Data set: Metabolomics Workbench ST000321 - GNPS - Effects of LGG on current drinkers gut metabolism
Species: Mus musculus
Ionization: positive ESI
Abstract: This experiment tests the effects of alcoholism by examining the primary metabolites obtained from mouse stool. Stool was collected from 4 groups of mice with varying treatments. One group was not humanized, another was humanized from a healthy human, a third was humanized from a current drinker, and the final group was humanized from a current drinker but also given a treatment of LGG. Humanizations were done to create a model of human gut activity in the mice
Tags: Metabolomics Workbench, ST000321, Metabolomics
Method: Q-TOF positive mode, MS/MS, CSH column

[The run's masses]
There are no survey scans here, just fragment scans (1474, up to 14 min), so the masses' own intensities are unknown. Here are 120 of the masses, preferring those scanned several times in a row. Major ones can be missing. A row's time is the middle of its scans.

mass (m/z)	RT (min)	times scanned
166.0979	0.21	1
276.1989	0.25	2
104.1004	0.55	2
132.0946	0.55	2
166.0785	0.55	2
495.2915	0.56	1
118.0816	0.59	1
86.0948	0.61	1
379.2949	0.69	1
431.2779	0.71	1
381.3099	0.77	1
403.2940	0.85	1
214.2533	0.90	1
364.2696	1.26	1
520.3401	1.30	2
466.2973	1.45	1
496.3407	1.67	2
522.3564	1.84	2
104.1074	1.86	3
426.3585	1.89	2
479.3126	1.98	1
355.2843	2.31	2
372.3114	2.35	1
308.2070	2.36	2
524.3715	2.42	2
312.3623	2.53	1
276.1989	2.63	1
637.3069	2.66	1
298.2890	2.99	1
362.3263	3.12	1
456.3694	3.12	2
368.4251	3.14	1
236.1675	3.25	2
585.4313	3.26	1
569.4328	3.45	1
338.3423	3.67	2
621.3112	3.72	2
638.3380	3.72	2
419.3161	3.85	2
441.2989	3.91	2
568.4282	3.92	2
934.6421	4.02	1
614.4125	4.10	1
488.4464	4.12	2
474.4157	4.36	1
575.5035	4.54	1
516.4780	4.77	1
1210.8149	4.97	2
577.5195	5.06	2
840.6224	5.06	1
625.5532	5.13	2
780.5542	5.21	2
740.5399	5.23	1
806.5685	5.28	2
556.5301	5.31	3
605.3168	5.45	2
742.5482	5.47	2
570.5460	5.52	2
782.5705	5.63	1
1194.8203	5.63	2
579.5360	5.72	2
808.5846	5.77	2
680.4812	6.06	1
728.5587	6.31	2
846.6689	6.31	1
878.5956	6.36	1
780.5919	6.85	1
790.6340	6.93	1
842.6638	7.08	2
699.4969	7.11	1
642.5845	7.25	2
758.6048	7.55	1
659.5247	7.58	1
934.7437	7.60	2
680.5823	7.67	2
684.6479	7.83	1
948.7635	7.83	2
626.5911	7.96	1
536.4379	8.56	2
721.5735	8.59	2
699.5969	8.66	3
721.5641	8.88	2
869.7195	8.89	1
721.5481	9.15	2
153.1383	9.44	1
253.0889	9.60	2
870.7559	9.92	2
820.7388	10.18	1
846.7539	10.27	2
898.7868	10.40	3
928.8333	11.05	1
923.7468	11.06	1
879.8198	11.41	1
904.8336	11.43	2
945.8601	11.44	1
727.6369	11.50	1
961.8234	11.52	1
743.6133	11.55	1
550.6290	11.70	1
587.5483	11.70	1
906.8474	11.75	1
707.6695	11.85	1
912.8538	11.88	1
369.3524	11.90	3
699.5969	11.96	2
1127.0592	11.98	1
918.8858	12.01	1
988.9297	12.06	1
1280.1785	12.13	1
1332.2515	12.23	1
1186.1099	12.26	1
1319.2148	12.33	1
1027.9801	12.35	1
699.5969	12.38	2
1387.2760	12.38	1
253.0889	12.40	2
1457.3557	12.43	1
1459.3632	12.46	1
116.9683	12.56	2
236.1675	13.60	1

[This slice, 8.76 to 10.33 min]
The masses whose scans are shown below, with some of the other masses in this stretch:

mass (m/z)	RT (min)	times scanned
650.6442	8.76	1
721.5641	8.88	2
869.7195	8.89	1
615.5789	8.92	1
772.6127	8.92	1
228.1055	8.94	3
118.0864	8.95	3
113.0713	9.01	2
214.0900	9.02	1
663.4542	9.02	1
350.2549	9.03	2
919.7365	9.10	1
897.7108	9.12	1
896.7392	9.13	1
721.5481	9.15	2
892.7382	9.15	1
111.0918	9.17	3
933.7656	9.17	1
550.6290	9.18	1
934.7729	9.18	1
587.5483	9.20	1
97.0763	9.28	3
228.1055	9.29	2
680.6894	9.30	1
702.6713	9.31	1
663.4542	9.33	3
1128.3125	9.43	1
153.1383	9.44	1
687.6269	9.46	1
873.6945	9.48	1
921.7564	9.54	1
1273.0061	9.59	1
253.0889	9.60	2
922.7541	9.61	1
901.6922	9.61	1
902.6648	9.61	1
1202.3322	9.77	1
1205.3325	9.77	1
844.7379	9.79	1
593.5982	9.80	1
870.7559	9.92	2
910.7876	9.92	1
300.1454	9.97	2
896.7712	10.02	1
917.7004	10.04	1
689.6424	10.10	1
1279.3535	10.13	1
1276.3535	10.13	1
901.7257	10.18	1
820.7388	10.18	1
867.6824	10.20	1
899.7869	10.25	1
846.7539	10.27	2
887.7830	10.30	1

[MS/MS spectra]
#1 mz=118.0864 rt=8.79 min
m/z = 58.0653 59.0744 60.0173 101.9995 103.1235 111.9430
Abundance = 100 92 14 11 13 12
Ion formula C5H12NO2+; adduct and structure open.

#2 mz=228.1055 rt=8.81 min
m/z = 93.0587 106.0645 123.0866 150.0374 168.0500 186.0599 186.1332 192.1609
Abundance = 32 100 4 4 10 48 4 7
Tentative composition C11H18NO2S+. This spectrum alone may not be enough to confirm it. Estimated probability 0.79.
Annotated peaks: 106.0645 = C7H8N+

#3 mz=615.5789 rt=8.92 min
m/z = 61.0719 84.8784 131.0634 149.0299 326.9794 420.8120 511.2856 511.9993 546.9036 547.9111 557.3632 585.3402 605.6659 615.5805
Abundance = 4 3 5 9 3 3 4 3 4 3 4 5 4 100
Tentative composition C38H76N2NaO2+. This ion alone may not settle the call.

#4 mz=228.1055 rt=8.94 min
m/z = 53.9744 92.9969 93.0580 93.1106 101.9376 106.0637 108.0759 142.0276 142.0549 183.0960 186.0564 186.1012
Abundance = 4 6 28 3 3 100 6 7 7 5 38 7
Tentative composition C11H18NO2S+. A better scan would help confirm this.

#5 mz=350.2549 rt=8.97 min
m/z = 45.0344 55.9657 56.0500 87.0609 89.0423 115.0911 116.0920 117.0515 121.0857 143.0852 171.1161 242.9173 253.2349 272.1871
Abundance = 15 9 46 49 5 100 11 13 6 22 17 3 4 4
Small ions: 171.1161 C13H15+, 143.0852 C11H11+, 121.0857 C5H13O3+, 56.0500 C3H6N+.

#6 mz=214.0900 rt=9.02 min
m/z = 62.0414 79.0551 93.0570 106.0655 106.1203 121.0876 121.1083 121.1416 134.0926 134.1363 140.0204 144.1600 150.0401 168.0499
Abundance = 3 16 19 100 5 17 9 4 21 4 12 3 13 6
Ion C10H16NO2S+, likely [M+H]+ of C10H15NO2S; structure open. Estimated probability 0.87.
Annotated peaks: 93.0570 = C6H7N+•; 106.0655 = C7H8N+; 121.0876 = C8H11N+•

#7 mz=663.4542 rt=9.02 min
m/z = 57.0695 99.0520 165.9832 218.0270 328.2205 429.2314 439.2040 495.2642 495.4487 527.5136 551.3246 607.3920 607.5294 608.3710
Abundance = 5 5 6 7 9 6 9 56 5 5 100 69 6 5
Likely Tris(2,4-di-tert-butylphenyl)phosphate, CC(C)(C)c1ccc(OP(=O)(Oc2ccc(C(C)(C)C)cc2C(C)(C)C)Oc2ccc(C(C)(C)C)cc2C(C)(C)C)c(C(C)(C)C)c1 or a close isomer (C42H63O4P, [M+H]+). Estimated probability 0.90. Likely class: Organic phosphoric acids and derivatives.
Annotated peaks: 57.0695 = C4H9+; 439.2040 = C26H32O4P+; 495.2642 = C30H40O4P+; 551.3246 = C34H48O4P+; 607.3920 = C38H56O4P+
Ranked candidates for C42H63O4P [M+H]+: Tris(2,4-di-tert-butylphenyl)phosphate, CC(C)(C)c1ccc(OP(=O)(Oc2ccc(C(C)(C)C)cc2C(C)(C)C)Oc2ccc(C(C)(C)C)cc2C(C)(C)C)c(C(C)(C)C)c1: 45%; other: 55%

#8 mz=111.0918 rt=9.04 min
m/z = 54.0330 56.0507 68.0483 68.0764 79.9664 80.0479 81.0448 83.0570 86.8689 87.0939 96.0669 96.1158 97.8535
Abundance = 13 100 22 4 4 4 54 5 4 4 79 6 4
Ion formula C6H11N2+; adduct and structure open.

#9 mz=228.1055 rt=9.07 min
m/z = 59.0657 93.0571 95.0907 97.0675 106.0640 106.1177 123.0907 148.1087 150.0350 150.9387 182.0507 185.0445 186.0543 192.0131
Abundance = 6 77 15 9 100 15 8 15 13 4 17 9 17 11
Ion C11H18NO2S+, likely [M+H]+ of C11H17NO2S; structure open. A better scan would help confirm this. Estimated probability 0.70.
Annotated peaks: 93.0571 = C6H7N+•; 106.0640 = C7H8N+
Ranked candidates for C11H17NO2S [M+H]+: N-(2-propan-2-ylsulfonylethyl)aniline, CC(C)S(=O)(=O)CCNc1ccccc1: 11%; other: 89%

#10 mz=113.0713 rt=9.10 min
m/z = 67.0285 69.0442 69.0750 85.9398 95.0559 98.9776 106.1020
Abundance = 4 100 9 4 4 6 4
Ion C5H9N2O+, likely [M+H]+ of C5H8N2O; structure open. Estimated probability 0.90.
Annotated peaks: 69.0442 = C3H5N2+
Ranked candidates for C5H8N2O [M+H]+: OCCn1ccnc1: 30%; 1-(2,5-dihydro-1H-imidazol-2-yl)ethanone, CC(=O)C1N=CCN1: 4%; other: 66%

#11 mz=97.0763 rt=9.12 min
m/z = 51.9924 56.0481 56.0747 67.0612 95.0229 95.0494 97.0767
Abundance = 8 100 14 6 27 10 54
Ion formula C5H9N2+; adduct and structure open. A better scan would help confirm this.

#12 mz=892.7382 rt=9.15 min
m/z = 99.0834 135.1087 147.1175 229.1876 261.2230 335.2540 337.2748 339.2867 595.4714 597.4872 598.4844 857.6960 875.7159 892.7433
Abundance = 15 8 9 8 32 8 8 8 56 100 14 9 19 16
[M+NH4]+ of TG 54:8, C57H94O6 (rule-based lipid annotation).
Annotated peaks: 147.1175 = C11H15+; 595.4714 = C39H63O4+; 597.4872 = C39H65O4+; 598.4844 = C38H64NO4+; 857.6960 = C57H93O5+; 892.7433 = precursor

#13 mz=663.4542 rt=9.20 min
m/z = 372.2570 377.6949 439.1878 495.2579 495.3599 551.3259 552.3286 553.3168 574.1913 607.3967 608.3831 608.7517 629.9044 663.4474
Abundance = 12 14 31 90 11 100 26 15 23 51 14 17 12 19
Ion formula C42H64O4P+; adduct and structure open. Much of the strong signal is not assigned to this ion.

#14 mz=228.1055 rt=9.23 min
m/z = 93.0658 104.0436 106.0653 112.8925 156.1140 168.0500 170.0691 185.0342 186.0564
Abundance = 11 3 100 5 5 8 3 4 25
Ion C11H18NO2S+, likely [M+H]+ of C11H17NO2S; structure open. A better scan would help confirm this. Estimated probability 0.70.
Annotated peaks: 106.0653 = C7H8N+
Ranked candidates for C11H17NO2S [M+H]+: N-(2-propan-2-ylsulfonylethyl)aniline, CC(C)S(=O)(=O)CCNc1ccccc1: 11%; other: 89%

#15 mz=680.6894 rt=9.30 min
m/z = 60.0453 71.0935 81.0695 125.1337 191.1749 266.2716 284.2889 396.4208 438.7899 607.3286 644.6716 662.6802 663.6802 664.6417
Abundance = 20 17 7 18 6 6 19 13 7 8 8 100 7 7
Tentative composition C44H90NO3+. Estimated probability 0.70.
Annotated peaks: 81.0695 = C6H9+; 396.4208 = C26H54NO+; 644.6716 = C44H86NO+; 662.6802 = C44H88NO2+

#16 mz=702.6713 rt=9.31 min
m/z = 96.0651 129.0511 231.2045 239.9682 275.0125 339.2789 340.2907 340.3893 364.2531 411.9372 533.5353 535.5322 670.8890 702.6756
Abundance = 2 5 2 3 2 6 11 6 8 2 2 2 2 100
Tentative composition C44H89NNaO3+. This ion alone may not settle the call.

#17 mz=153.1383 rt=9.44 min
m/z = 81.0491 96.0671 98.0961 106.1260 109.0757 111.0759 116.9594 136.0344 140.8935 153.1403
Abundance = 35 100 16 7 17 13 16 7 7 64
Small ions: 109.0757 C6H9N2+, 98.0961 C6H12N+.

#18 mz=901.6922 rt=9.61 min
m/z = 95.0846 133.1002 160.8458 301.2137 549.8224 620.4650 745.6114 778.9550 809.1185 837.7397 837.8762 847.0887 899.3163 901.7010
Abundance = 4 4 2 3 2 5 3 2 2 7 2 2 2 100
Small ions: 133.1002 C10H13+, 95.0846 C7H11+.

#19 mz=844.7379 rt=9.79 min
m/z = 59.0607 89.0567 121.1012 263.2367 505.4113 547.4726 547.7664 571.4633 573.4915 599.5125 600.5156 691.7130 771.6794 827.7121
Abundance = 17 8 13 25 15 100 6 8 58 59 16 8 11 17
Ion formula C53H98NO6+; adduct and structure open. Estimated probability 0.99. Likely class: Glycerolipids.
Annotated peaks: 121.1012 = C9H13+; 263.2367 = C18H31O+; 505.4113 = C31H55NO4+•; 547.4726 = C35H63O4+; 691.7130 = C50H91+; 827.7121 = C53H95O6+

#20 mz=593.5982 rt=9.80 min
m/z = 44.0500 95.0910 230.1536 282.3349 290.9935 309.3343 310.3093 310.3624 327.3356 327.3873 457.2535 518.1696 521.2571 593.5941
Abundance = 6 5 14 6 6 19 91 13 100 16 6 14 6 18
Ion C38H77N2O2+, likely [M+H]+ of C38H76N2O2; structure open. Estimated probability 0.76. Likely class: Fatty Acyls.
Annotated peaks: 44.0500 = C2H6N+; 310.3093 = C20H40NO+; 327.3356 = C20H43N2O+; 593.5941 = precursor
Ranked candidates for C38H76N2O2 [M+H]+: CCCCCCCCCCCCCCCCCC(=O)NCCNC(=O)CCCCCCCCCCCCCCCCC: 43%; CC(C)CCCCCCCCCCCCCCC(=O)NCCNC(=O)CCCCCCCCCCCCCCC(C)C: 12%; other: 45%

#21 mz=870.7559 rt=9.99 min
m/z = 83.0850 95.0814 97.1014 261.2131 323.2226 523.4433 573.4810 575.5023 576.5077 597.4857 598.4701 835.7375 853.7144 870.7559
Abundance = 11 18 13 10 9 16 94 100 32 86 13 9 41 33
Ion C55H100NO6+, likely [M+NH4]+ of C55H96O6; structure open.

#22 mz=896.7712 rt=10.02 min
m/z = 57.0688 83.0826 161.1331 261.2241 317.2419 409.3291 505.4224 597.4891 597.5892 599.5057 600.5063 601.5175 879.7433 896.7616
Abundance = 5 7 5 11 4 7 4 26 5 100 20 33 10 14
[M+NH4]+ of TG 54:6, C57H98O6 (rule-based lipid annotation). Only the total of carbons and double bonds is known.
Annotated peaks: 57.0688 = C4H9+; 161.1331 = C12H17+; 409.3291 = C25H45O4+; 597.4891 = C39H65O4+; 601.5175 = C39H69O4+; 879.7433 = C57H99O6+; 896.7616 = precursor

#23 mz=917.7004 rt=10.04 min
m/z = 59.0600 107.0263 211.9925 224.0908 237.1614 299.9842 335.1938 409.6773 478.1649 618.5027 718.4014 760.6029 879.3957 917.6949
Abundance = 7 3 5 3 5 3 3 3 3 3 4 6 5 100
Comes out with scan 22, and the two masses fit one molecule, C57H98O6, as [M+NH4]+ there and [M+K]+ here. The ion is then C57H98KO6+.

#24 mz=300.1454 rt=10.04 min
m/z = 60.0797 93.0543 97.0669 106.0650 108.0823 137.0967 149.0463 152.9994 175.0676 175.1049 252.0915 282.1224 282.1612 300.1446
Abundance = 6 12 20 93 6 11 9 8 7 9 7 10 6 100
Small ions: 106.0650 C7H8N+, 93.0543 C3H9O3+. Candidate ion formulas, none certain: C14H22NO6+ 0.14.

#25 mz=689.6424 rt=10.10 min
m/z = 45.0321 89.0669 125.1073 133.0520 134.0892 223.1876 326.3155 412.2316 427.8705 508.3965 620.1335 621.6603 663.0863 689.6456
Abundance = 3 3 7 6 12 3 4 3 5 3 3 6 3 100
Small ions: 125.1073 C7H13N2+.

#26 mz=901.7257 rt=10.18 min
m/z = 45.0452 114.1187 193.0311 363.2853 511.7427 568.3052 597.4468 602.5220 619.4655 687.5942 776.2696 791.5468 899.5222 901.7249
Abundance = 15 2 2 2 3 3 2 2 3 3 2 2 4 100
Tentative composition C57H98NaO6+.

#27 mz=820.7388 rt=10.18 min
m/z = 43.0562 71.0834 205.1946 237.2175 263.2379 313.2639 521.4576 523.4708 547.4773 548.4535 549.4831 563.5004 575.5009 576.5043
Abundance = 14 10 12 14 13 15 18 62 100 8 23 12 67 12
Ion formula C51H98NO6+; adduct and structure open. Estimated probability 0.99. Likely class: Glycerolipids.
Annotated peaks: 205.1946 = C15H25+; 521.4576 = C33H61O4+; 523.4708 = C33H63O4+; 563.5004 = C36H67O4+; 575.5009 = C37H67O4+

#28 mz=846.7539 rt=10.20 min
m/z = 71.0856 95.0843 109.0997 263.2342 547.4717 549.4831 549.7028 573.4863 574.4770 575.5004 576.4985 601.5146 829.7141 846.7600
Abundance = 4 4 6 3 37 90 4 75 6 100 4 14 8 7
Lipid: TG 50:3 (C53H96O6, [M+NH4]+). Only the total of carbons and double bonds is known.
Annotated peaks: 71.0856 = C5H11+; 547.4717 = C35H63O4+; 573.4863 = C37H65O4+; 575.5004 = C37H67O4+; 846.7600 = precursor

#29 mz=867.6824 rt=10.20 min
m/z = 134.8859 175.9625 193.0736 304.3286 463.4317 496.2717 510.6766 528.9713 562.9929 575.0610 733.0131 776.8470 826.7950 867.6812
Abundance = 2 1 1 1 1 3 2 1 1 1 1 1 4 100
Elutes with scan 28, and together they fit one molecule, C53H96O6, as [M+NH4]+ there and [M+K]+ here. The ion is then C53H96KO6+.

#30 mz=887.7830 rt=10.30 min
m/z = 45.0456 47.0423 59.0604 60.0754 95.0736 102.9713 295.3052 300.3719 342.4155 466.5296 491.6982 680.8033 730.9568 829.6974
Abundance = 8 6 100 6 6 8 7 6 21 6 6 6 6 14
Ion formula C55H103N2O6+; adduct and structure open. This ion alone may not settle the call. Estimated probability 0.94.
Annotated peaks: 59.0604 = C2H7N2+; 829.6974 = C51H93N2O6+

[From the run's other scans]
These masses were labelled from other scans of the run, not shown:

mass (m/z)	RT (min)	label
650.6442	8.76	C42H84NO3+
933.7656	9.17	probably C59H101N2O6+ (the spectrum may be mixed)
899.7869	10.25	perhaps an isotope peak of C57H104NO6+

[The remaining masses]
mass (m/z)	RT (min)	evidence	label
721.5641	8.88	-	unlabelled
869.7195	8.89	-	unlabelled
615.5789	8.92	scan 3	tentatively C38H76N2NaO2+
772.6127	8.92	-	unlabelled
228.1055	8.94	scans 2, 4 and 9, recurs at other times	probably C11H17NO2S [M+H]+ (perhaps background, or a peak's tail)
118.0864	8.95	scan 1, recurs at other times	probably C5H12NO2+ (perhaps background, or a peak's tail)
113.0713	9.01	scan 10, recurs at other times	probably C5H8N2O [M+H]+ (perhaps background, or a peak's tail)
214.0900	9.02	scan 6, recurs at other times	probably C10H15NO2S [M+H]+ (perhaps background, or a peak's tail)
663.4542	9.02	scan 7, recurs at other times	likely Tris(2,4-di-tert-butylphenyl)phosphate or an isomer, C42H63O4P [M+H]+, usually a lab contaminant (perhaps background, or a peak's tail)
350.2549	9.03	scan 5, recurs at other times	unlabelled (perhaps background, or a peak's tail)
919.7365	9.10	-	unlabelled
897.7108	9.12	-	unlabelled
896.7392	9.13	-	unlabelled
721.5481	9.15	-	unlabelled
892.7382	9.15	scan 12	TG 54:8, C57H94O6 [M+NH4]+
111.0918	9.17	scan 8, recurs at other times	probably C6H11N2+ (perhaps background, or a peak's tail)
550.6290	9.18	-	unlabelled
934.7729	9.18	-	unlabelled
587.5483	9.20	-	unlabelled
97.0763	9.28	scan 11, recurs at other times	probably C5H9N2+ (perhaps background, or a peak's tail)
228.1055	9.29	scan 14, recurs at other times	probably C11H17NO2S [M+H]+ (perhaps background, or a peak's tail)
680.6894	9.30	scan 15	tentatively C44H90NO3+
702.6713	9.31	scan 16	tentatively C44H89NNaO3+
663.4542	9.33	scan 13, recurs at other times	probably C42H64O4P+ (the spectrum may be mixed) (perhaps background, or a peak's tail)
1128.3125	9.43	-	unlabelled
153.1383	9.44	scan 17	unlabelled
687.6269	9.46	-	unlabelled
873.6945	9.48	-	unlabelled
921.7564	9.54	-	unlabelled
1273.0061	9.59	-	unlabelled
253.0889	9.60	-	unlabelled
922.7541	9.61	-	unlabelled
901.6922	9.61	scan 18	unlabelled
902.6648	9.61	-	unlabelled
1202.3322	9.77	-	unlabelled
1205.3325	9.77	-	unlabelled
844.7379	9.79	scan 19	C53H98NO6+
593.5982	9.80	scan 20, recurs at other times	probably C38H76N2O2 [M+H]+ (perhaps background, or a peak's tail)
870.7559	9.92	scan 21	probably C55H96O6 [M+NH4]+
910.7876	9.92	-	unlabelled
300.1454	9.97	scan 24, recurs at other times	unlabelled (perhaps background, or a peak's tail)
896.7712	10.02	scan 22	TG 54:6, C57H98O6 [M+NH4]+
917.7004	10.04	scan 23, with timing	probably [M+K]+ of the molecule that gives 896.7712 (TG 54:6)
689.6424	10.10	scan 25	unlabelled
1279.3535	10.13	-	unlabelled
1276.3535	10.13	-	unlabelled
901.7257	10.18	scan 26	tentatively C57H98NaO6+
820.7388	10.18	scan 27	C51H98NO6+
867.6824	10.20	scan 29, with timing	probably [M+K]+ of the molecule that gives 846.7539 (TG 50:3)
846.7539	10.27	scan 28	TG 50:3, C53H96O6 [M+NH4]+
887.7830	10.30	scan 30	probably C55H103N2O6+

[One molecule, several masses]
- At 10.02 min, 2 masses probably come from one molecule, TG 54:6 (C57H98O6): 896.7712 [M+NH4]+ and 917.7004 [M+K]+.
- At 10.27 min, 2 masses probably come from one molecule, TG 50:3 (C53H96O6): 846.7539 [M+NH4]+ and 867.6824 [M+K]+.